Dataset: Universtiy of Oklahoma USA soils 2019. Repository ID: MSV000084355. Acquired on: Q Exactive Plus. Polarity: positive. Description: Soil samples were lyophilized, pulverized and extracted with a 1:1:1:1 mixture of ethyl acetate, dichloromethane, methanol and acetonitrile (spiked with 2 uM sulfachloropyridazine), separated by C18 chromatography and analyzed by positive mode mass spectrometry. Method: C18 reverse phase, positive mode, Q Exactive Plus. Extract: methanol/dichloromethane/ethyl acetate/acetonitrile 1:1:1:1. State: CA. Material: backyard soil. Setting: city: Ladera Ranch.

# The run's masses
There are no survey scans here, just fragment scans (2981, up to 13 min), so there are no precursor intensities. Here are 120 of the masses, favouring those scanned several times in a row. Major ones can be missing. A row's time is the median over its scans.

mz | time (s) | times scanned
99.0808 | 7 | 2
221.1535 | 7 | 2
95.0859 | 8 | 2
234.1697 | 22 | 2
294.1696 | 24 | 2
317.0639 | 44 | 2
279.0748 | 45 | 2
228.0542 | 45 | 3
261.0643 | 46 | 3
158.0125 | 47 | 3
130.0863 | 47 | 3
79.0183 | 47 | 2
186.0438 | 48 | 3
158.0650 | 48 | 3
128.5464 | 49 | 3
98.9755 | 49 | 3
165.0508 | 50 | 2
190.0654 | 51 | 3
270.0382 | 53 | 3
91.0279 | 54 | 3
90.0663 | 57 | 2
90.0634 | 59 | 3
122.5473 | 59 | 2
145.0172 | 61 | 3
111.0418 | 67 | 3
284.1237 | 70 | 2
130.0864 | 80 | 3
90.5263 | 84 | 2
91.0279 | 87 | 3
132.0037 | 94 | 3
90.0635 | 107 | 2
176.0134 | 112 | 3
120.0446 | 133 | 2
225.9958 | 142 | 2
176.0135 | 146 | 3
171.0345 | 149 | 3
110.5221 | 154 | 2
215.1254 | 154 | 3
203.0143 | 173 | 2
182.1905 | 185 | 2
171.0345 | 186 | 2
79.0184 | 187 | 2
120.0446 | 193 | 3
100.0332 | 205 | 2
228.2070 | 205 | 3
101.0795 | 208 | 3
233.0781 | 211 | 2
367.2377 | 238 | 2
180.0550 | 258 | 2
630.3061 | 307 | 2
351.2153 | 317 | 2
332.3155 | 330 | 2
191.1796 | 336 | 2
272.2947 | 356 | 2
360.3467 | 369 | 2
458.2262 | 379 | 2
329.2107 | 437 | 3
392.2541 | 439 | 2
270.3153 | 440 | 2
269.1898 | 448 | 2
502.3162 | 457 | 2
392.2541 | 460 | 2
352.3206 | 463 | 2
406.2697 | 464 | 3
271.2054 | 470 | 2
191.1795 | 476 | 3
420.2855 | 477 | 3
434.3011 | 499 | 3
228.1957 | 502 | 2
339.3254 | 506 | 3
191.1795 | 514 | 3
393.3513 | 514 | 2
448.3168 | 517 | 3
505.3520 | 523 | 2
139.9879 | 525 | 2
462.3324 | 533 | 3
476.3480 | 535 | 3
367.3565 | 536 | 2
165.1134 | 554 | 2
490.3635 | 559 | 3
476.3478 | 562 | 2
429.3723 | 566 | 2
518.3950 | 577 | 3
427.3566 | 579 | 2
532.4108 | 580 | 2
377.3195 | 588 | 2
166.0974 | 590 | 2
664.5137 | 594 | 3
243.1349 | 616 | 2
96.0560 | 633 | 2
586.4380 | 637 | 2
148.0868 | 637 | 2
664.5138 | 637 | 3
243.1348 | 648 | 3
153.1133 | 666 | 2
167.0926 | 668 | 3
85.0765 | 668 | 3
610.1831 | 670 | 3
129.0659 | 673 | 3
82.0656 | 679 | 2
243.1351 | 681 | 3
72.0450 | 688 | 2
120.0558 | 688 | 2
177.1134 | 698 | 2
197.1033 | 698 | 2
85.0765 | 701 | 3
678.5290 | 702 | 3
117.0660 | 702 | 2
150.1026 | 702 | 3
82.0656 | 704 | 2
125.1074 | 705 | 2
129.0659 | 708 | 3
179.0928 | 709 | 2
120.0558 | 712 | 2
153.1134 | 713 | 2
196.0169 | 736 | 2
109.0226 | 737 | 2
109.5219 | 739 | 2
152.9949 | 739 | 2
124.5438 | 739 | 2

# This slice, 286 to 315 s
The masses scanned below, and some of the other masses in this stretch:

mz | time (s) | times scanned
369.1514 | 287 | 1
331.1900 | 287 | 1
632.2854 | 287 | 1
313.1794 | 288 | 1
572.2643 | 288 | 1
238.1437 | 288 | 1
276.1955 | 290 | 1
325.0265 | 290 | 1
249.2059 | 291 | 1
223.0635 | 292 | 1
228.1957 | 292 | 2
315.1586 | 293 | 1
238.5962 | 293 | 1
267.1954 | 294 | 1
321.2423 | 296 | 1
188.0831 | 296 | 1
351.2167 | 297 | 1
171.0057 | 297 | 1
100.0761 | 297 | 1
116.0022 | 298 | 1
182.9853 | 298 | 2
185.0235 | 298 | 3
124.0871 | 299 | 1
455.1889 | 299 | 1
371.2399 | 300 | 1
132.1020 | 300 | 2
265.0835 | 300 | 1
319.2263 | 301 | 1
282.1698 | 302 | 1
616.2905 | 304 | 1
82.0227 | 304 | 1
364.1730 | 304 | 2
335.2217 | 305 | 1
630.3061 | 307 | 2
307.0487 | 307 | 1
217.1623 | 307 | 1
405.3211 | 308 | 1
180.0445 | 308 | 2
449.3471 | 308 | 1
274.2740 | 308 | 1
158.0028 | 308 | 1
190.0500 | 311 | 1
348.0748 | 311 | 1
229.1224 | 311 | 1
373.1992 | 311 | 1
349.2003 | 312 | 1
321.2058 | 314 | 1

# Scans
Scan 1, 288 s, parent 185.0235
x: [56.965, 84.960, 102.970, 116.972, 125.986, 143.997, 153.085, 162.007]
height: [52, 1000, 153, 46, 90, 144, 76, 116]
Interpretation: Reads as calcium adduct ion (CaC5H9N2O3+). Estimated probability 0.93.

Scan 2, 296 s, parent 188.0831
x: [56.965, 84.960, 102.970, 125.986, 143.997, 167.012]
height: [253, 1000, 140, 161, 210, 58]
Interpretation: Reads as calcium adduct ion (CaC6H16N2O2+). Estimated probability 0.57.

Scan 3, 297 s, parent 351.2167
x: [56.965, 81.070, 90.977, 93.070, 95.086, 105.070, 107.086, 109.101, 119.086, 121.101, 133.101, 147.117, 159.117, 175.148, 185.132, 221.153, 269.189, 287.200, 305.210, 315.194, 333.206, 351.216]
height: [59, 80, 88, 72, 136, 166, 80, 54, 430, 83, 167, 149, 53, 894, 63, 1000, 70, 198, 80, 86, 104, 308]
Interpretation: Ion formula C20H31O5+; adduct and structure open. Estimated probability 0.96.
Assigned peaks:
m/z 351.216 precursor
m/z 333.206 C20H29O4+
m/z 305.210 C19H29O3+
m/z 287.200 C19H27O2+
m/z 269.189 C19H25O+
m/z 221.153 C14H21O2+
m/z 185.132 C14H17+
m/z 175.148 C13H19+
m/z 159.117 C12H15+
m/z 147.117 C11H15+
m/z 133.101 C10H13+
m/z 121.101 C9H13+
m/z 119.086 C9H11+
m/z 109.101 C8H13+
m/z 107.086 C8H11+
m/z 105.070 C8H9+
m/z 95.086 C7H11+
m/z 93.070 C7H9+
m/z 81.070 C6H9+

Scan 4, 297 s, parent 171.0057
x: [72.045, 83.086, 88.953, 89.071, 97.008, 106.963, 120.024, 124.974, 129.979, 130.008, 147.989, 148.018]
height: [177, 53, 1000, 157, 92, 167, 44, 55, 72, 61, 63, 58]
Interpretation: Not annotated.

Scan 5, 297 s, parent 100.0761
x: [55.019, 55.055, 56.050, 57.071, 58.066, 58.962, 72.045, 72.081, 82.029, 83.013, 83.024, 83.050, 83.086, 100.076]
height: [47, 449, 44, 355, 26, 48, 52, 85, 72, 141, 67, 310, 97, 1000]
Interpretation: Likely formula C5H9NO ([M+H]+, ion C5H10NO+). Estimated probability 0.72.
Assigned peaks:
m/z 100.076 precursor
m/z 83.050 C5H7O+
m/z 72.081 C4H10N+
m/z 72.045 C3H6NO+
m/z 58.066 C3H8N+
m/z 57.071 C4H9+
m/z 56.050 C3H6N+
m/z 55.055 C4H7+
m/z 55.019 C3H3O+

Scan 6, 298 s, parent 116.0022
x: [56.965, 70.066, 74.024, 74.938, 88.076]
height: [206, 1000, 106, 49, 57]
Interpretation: Not annotated.

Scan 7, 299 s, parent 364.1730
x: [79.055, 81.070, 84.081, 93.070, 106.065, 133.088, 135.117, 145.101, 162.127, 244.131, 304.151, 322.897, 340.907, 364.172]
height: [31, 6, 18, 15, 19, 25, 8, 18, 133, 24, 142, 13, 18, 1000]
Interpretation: Best ion formula, uncertain: C17H27NNaO6+. Estimated probability 0.68.
Assigned peaks:
m/z 364.172 precursor
m/z 304.151 C15H23NNaO4+
m/z 244.131 C13H19NNaO2+
m/z 162.127 C11H16N+
m/z 145.101 C11H13+
m/z 135.117 C10H15+
m/z 133.088 C9H11N+•
m/z 106.065 C7H8N+
m/z 93.070 C7H9+
m/z 84.081 C5H10N+
m/z 81.070 C6H9+
m/z 79.055 C6H7+

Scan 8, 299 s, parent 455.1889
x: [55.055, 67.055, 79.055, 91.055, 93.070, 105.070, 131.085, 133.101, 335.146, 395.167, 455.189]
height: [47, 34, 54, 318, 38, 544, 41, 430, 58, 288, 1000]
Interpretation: Likely formula C20H32O10 ([M+Na]+, ion C20H32NaO10+). Estimated probability 0.75.
Assigned peaks:
m/z 455.189 precursor
m/z 395.167 C18H28NaO8+
m/z 335.146 C16H24NaO6+
m/z 133.101 C10H13+
m/z 131.085 C10H11+
m/z 105.070 C8H9+
m/z 93.070 C7H9+
m/z 91.055 C7H7+
m/z 79.055 C6H7+
m/z 67.055 C5H7+
m/z 55.055 C4H7+

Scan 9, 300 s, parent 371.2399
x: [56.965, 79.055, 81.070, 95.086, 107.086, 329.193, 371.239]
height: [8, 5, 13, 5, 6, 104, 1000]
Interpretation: Best ion formula, uncertain: C18H36NaO6+. Estimated probability 0.67.
Assigned peaks:
m/z 371.239 precursor
m/z 329.193 C15H30NaO6+
m/z 107.086 C8H11+
m/z 95.086 C7H11+
m/z 81.070 C6H9+
m/z 79.055 C6H7+

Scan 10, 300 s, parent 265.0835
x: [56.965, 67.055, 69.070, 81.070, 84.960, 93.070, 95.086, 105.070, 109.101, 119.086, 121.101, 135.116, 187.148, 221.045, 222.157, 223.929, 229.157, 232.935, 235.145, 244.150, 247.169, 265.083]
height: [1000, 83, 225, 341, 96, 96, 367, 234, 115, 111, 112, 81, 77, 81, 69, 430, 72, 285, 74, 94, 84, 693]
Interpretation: Ion formula C15H14NaO3+; adduct and structure open. Another ion of the same compound would help confirm this.

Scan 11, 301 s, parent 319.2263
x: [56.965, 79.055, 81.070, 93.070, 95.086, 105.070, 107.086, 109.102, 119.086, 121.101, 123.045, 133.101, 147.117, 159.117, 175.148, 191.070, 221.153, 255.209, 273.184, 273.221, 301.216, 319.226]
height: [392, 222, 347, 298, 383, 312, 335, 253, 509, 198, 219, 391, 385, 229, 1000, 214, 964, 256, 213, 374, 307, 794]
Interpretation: Ion formula C20H31O3+; adduct and structure open. Estimated probability 0.99.
Assigned peaks:
m/z 319.226 precursor
m/z 301.216 C20H29O2+
m/z 273.221 C19H29O+
m/z 273.184 C18H25O2+
m/z 221.153 C14H21O2+
m/z 191.070 C11H11O3+
m/z 175.148 C13H19+
m/z 159.117 C12H15+
m/z 147.117 C11H15+
m/z 133.101 C10H13+
m/z 123.045 C7H7O2+
m/z 121.101 C9H13+
m/z 119.086 C9H11+
m/z 109.102 C8H13+
m/z 107.086 C8H11+
m/z 105.070 C8H9+
m/z 95.086 C7H11+
m/z 93.070 C7H9+
m/z 81.070 C6H9+
m/z 79.055 C6H7+

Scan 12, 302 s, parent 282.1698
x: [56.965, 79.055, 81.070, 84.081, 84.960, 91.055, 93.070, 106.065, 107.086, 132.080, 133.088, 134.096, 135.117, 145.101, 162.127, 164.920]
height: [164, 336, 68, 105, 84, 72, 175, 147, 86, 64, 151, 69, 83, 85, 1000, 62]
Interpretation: Likely formula C15H23NO4 ([M+H]+, ion C15H24NO4+). Estimated probability 0.84. Class: Carboxylic acids and derivatives.
Assigned peaks:
m/z 162.127 C11H16N+
m/z 145.101 C11H13+
m/z 135.117 C10H15+
m/z 134.096 C9H12N+
m/z 132.080 C9H10N+
m/z 107.086 C8H11+
m/z 106.065 C7H8N+
m/z 93.070 C7H9+
m/z 91.055 C7H7+
m/z 84.081 C5H10N+
m/z 81.070 C6H9+
m/z 79.055 C6H7+

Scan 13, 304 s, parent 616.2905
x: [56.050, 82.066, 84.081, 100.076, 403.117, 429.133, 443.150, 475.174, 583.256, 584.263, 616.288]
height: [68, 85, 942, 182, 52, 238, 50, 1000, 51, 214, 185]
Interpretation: Losses from the precursor: CH4O to 584.263. Fragments with one fitting formula: 100.076 C5H10NO+, 84.081 C5H10N+, 82.066 C5H8N+, 56.050 C3H6N+. Tentative formulas, best first: C36H42NO8+ 0.45.

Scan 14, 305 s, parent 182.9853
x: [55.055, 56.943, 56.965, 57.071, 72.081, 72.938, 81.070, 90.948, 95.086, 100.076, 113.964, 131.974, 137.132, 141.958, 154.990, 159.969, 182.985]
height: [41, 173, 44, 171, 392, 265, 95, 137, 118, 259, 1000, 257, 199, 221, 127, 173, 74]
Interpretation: Reads as iron adduct ion (FeC5H7N2O2+). Estimated probability 0.82.

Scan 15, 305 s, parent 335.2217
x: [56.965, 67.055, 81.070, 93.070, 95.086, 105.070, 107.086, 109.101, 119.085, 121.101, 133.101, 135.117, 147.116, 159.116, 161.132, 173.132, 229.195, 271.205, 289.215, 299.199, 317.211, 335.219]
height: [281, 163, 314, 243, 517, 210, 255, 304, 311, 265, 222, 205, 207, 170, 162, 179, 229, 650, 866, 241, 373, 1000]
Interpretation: Losses from the precursor: H2O to 317.211, CH2O2 + H2O to 271.205. Fragments with one fitting formula: 173.132 C13H17+, 161.132 C12H17+, 159.116 C12H15+, 135.117 C10H15+, 133.101 C10H13+, 121.101 C9H13+, 119.085 C9H11+, 109.101 C8H13+, 107.086 C8H11+, 105.070 C8H9+, 95.086 C7H11+, 93.070 C7H9+, 81.070 C6H9+, 67.055 C5H7+.

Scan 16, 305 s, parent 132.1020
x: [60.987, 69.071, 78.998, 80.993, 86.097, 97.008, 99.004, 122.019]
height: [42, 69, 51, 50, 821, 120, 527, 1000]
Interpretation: Ion formula C6H14NO2+; adduct and structure open. Much of the strong signal is not assigned to this ion.

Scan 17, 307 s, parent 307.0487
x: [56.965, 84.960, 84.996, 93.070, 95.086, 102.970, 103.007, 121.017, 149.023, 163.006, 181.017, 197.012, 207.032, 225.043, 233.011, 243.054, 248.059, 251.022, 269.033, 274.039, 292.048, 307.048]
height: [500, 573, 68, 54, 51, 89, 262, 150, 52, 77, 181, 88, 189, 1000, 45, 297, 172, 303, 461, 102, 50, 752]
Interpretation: Likely metal adduct ion. Estimated probability 0.87.

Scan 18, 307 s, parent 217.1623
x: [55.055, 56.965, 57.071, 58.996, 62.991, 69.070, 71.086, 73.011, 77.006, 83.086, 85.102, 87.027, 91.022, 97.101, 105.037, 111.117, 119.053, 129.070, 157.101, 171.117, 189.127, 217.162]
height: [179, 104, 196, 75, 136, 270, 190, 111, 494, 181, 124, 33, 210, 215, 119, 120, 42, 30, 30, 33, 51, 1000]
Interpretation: Likely formula C12H24OS ([M+H]+, ion C12H25OS+). Estimated probability 0.84.
Assigned peaks:
m/z 217.162 precursor
m/z 119.053 C5H11OS+
m/z 111.117 C8H15+
m/z 105.037 C4H9OS+
m/z 97.101 C7H13+
m/z 91.022 C3H7OS+
m/z 87.027 C4H7S+
m/z 85.102 C6H13+
m/z 83.086 C6H11+
m/z 77.006 C2H5OS+
m/z 73.011 C3H5S+
m/z 71.086 C5H11+
m/z 69.070 C5H9+
m/z 62.991 CH3OS+
m/z 58.996 C2H3S+
m/z 57.071 C4H9+
m/z 55.055 C4H7+

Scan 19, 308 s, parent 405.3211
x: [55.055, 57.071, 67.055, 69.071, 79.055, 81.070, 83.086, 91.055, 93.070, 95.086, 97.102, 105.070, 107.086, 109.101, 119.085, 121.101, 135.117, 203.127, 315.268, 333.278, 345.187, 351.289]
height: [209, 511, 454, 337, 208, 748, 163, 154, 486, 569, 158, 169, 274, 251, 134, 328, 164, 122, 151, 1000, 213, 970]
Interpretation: Likely formula C22H44O6 ([M+H]+, ion C22H45O6+). Estimated probability 0.96.
Assigned peaks:
m/z 351.289 C22H39O3+
m/z 333.278 C22H37O2+
m/z 315.268 C22H35O+
m/z 203.127 C10H19O4+
m/z 135.117 C10H15+
m/z 121.101 C9H13+
m/z 119.085 C9H11+
m/z 109.101 C8H13+
m/z 107.086 C8H11+
m/z 105.070 C8H9+
m/z 97.102 C7H13+
m/z 95.086 C7H11+
m/z 93.070 C7H9+
m/z 91.055 C7H7+
m/z 83.086 C6H11+
m/z 81.070 C6H9+
m/z 79.055 C6H7+
m/z 69.071 C5H9+
m/z 67.055 C5H7+
m/z 57.071 C4H9+
m/z 55.055 C4H7+
Structure candidates for C22H44O6 [M+H]+, most likely first:
CCCCCCCC(O)C(O)CCC(O)C(O)CCCCCCCCC(=O)O (in silico) 0.07
3,5,10,14,15-pentahydroxy-12,16-dimethylicosan-2-one, CCCCC(C)C(O)C(O)CC(C)CC(O)CCCCC(O)CC(O)C(C)=O 0.07
9,10,12,13-tetrahydroxydocosanoic acid, CCCCCCCCCC(O)C(O)CC(O)C(O)CCCCCCCC(=O)O 0.07
none of these 0.79

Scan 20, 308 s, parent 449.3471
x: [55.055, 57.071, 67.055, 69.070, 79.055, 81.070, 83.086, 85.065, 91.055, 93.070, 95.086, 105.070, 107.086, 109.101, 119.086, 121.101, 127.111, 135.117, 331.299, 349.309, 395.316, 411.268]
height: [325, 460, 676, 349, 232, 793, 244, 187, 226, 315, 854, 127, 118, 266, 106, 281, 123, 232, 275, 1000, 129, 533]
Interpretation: Losses from the precursor: 3 H2O to 395.316. Tentative formulas, best first: C24H49O7+ 0.82. If right, neutral C24H48O7, [M+H]+. If C24H49O7+: fragments: 395.316 C24H43O4+, 349.309 C23H41O2+, 331.299 C23H39O+, 135.117 C10H15+, 127.111 C8H15O+, 121.101 C9H13+, 119.086 C9H11+, 109.101 C8H13+, 107.086 C8H11+, 105.070 C8H9+, 95.086 C7H11+, 93.070 C7H9+, 91.055 C7H7+, 85.065 C5H9O+, 83.086 C6H11+, 81.070 C6H9+, 79.055 C6H7+, 69.070 C5H9+, 67.055 C5H7+, 57.071 C4H9+, 55.055 C4H7+.

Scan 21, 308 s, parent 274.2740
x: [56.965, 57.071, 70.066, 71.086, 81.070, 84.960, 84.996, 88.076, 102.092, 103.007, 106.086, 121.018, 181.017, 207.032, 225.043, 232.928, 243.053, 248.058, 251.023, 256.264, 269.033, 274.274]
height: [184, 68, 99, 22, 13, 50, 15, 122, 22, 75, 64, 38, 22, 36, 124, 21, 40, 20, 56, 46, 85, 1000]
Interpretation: Ion formula C16H36NO2+; adduct and structure open.

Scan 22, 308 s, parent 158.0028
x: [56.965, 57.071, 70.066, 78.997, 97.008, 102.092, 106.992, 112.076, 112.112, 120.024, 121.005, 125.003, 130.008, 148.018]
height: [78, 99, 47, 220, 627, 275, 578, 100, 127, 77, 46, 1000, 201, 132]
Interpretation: Losses from the precursor: CO to 130.008.

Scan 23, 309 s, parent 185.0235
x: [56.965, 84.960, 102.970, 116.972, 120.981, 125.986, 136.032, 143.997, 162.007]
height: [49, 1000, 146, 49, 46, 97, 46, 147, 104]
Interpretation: Reads as calcium adduct ion (CaC5H9N2O3+). Estimated probability 0.93.

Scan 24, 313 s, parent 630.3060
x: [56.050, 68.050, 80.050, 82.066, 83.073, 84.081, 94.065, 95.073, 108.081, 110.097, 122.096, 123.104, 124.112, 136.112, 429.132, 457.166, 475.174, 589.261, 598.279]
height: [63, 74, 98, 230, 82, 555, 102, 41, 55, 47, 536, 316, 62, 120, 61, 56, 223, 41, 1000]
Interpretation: Losses from the precursor: CH4O to 598.279. Fragments with one fitting formula: 136.112 C9H14N+, 124.112 C8H14N+, 122.096 C8H12N+, 108.081 C7H10N+, 94.065 C6H8N+, 84.081 C5H10N+, 82.066 C5H8N+, 80.050 C5H6N+, 68.050 C4H6N+. Tentative formulas, best first: C37H44NO8+ 0.37.

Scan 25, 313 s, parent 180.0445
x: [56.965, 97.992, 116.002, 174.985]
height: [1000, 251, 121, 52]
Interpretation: Reads as calcium adduct ion (CaC6H10N3O+). Estimated probability 0.59.

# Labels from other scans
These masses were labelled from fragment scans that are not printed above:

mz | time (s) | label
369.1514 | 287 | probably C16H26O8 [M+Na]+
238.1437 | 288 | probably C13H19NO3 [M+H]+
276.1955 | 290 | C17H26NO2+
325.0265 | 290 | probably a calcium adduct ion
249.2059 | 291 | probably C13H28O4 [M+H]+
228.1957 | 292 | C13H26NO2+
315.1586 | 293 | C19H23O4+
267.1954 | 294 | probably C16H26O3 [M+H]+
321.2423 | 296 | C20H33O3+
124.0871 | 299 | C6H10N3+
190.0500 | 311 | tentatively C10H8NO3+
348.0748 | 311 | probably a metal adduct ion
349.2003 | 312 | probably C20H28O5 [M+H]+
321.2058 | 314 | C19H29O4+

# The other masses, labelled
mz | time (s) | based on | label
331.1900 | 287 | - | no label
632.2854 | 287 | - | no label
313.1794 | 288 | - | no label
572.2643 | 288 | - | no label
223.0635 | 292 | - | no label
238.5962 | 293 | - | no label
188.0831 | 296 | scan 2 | probably a calcium adduct ion
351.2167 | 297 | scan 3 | C20H31O5+
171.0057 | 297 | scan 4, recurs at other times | no label (perhaps background, or a peak's tail)
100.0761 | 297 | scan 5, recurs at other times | probably C5H9NO [M+H]+ (perhaps background, or a peak's tail)
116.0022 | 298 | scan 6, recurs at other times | no label (perhaps background, or a peak's tail)
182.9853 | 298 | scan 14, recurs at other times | probably an iron adduct ion (perhaps background, or a peak's tail)
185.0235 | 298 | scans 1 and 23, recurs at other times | probably a calcium adduct ion (perhaps background, or a peak's tail)
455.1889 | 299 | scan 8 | probably C20H32O10 [M+Na]+
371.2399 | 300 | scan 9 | tentatively C18H36NaO6+
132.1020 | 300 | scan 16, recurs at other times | probably C6H14NO2+ (the spectrum may be mixed) (perhaps background, or a peak's tail)
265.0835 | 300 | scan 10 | probably C15H14NaO3+
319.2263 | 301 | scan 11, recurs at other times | C20H31O3+ (perhaps background, or a peak's tail)
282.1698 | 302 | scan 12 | probably C15H23NO4 [M+H]+
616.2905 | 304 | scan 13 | no label
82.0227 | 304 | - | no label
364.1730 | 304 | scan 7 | tentatively C17H27NNaO6+
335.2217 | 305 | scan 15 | no label
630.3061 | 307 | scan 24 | no label
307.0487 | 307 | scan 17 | probably a metal adduct ion
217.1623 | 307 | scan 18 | probably C12H24OS [M+H]+
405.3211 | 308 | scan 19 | probably C22H44O6 [M+H]+
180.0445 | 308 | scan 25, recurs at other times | probably a calcium adduct ion (perhaps background, or a peak's tail)
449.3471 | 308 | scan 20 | no label
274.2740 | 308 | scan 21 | probably C16H36NO2+
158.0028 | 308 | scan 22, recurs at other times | no label (perhaps background, or a peak's tail)
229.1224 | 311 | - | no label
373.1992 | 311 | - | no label